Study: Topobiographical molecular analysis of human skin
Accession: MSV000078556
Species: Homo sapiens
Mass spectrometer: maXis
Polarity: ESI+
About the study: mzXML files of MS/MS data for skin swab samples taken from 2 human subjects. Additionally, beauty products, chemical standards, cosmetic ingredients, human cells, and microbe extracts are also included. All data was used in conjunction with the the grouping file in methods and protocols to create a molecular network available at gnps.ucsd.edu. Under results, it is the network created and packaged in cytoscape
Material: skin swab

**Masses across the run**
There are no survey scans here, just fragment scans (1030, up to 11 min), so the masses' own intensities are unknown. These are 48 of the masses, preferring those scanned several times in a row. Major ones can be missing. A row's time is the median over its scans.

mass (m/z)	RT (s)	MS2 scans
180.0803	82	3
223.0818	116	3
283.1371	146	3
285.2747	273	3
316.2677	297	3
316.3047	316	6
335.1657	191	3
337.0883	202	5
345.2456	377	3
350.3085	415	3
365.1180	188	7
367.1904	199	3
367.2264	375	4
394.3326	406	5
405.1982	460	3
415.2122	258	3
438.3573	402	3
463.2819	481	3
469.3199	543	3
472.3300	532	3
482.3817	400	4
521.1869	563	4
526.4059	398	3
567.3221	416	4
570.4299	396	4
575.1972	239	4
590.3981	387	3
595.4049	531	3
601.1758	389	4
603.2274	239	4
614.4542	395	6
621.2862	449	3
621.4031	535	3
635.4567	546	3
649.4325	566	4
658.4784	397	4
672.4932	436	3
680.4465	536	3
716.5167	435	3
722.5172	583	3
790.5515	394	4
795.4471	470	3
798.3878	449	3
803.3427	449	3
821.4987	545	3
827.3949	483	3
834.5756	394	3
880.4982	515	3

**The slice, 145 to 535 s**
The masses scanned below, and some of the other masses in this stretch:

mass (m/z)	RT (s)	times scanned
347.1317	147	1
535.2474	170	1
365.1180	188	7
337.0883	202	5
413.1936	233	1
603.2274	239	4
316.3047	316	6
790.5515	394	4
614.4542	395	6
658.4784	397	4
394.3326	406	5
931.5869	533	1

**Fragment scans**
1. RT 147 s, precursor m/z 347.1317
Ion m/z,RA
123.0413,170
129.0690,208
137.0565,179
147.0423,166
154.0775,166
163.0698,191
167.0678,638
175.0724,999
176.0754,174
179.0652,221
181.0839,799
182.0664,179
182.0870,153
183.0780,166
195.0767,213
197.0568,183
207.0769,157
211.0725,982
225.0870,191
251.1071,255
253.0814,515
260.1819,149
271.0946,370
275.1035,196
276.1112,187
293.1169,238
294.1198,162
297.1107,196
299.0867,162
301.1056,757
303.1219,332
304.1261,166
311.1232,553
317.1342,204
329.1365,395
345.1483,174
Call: Ion formula probably C15H23O9+. A better scan would help confirm this. Much of the strong signal is not assigned to this ion.

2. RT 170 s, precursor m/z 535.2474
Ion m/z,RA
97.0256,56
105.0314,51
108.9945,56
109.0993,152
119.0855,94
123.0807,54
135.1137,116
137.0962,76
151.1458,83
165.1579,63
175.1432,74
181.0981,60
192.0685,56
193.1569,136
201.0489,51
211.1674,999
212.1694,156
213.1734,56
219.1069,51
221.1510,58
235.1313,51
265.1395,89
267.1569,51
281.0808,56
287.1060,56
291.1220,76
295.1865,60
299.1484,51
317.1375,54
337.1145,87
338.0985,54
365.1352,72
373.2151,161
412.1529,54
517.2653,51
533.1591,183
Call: Ion formula probably C28H39O10+. A better scan would help confirm this. Estimated probability 0.79.
Fragment ions: m/z 105.0314 C7H5O+; m/z 109.0993 C8H13+; m/z 119.0855 C9H11+; m/z 123.0807 C8H11O+; m/z 137.0962 C9H13O+; m/z 151.1458 C11H19+; m/z 181.0981 C14H13+; m/z 193.1569 C13H21O+; m/z 211.1674 C13H23O2+; m/z 221.1510 C14H21O2+; m/z 235.1313 C14H19O3+; m/z 265.1395 C15H21O4+; m/z 267.1569 C15H23O4+; m/z 281.0808 C17H13O4+; m/z 287.1060 C20H15O2+; m/z 291.1220 C16H19O5+; m/z 295.1865 C17H27O4+; m/z 299.1484 C15H23O6+; m/z 317.1375 C18H21O5+; m/z 337.1145 C13H21O10+ (C15H18 lost); m/z 373.2151 C26H29O2+

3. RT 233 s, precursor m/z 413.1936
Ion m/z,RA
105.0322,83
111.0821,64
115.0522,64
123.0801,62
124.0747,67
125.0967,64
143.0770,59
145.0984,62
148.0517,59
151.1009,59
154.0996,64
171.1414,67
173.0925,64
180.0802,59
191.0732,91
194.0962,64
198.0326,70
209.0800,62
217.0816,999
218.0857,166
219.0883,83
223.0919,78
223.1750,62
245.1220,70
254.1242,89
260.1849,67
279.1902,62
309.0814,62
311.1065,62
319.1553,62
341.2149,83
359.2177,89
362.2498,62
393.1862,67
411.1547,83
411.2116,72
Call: Ion formula probably C22H30NaO6+. Estimated probability 0.57.
Fragment ions: m/z 123.0801 C8H11O+; m/z 125.0967 C8H13O+; m/z 173.0925 C10H14NaO+; m/z 209.0800 C11H13O4+; m/z 217.0816 C11H14NaO3+ (C11H16O3 lost); m/z 223.0919 C10H16NaO4+ (C12H14O2 lost); m/z 319.1553 C18H23O5+ (C4H7NaO lost)

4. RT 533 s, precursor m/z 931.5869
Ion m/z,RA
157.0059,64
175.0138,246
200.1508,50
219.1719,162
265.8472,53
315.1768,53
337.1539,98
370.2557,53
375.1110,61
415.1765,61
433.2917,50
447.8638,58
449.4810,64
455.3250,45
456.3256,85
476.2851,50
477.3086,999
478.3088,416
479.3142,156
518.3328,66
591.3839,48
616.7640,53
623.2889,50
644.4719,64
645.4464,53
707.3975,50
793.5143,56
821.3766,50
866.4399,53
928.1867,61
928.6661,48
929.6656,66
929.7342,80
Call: Tentatively Rapamycin, COC1CC2CCC(C)C(O)(O2)C(=O)C(=O)N2CCCCC2C(=O)OC(C(C)CC2CCC(O)C(OC)C2)CC(=O)C(C)C=C(C)C(O)C(OC)C(=O)C(C)CC(C)C=CC=CC=C1C (C51H79NO13, [M+NH4]+). Estimated probability 0.56.
Chance of each structure for C51H79NO13 [M+NH4]+: 0.56 Rapamycin, COC1CC2CCC(C)C(O)(O2)C(=O)C(=O)N2CCCCC2C(=O)OC(C(C)CC2CCC(O)C(OC)C2)CC(=O)C(C)C=C(C)C(O)C(OC)C(=O)C(C)CC(C)C=CC=CC=C1C; 0.44 not listed
Fragment ions: m/z 219.1719 C15H23O+; m/z 370.2557 C20H36NO5+; m/z 449.4810 C30H61N2+; m/z 476.2851 C23H42NO9+; m/z 518.3328 C26H48NO9+; m/z 644.4719 C35H66NO9+; m/z 707.3975 C38H59O12+

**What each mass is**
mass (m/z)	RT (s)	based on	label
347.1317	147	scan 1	tentatively C15H23O9+ (the spectrum may be mixed)
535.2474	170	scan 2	tentatively C28H39O10+
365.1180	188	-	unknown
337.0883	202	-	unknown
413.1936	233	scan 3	tentatively C22H30NaO6+
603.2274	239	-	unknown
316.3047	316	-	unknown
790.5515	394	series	probably an ethoxylated polymer, one of a series 44.026 Da apart in neutral mass
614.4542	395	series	probably an ethoxylated polymer, one of a series 44.026 Da apart in neutral mass
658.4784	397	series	probably an ethoxylated polymer, one of a series 44.026 Da apart in neutral mass
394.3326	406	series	probably an ethoxylated polymer, one of a series 44.026 Da apart in neutral mass
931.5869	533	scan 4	tentatively Rapamycin, C51H79NO13 [M+NH4]+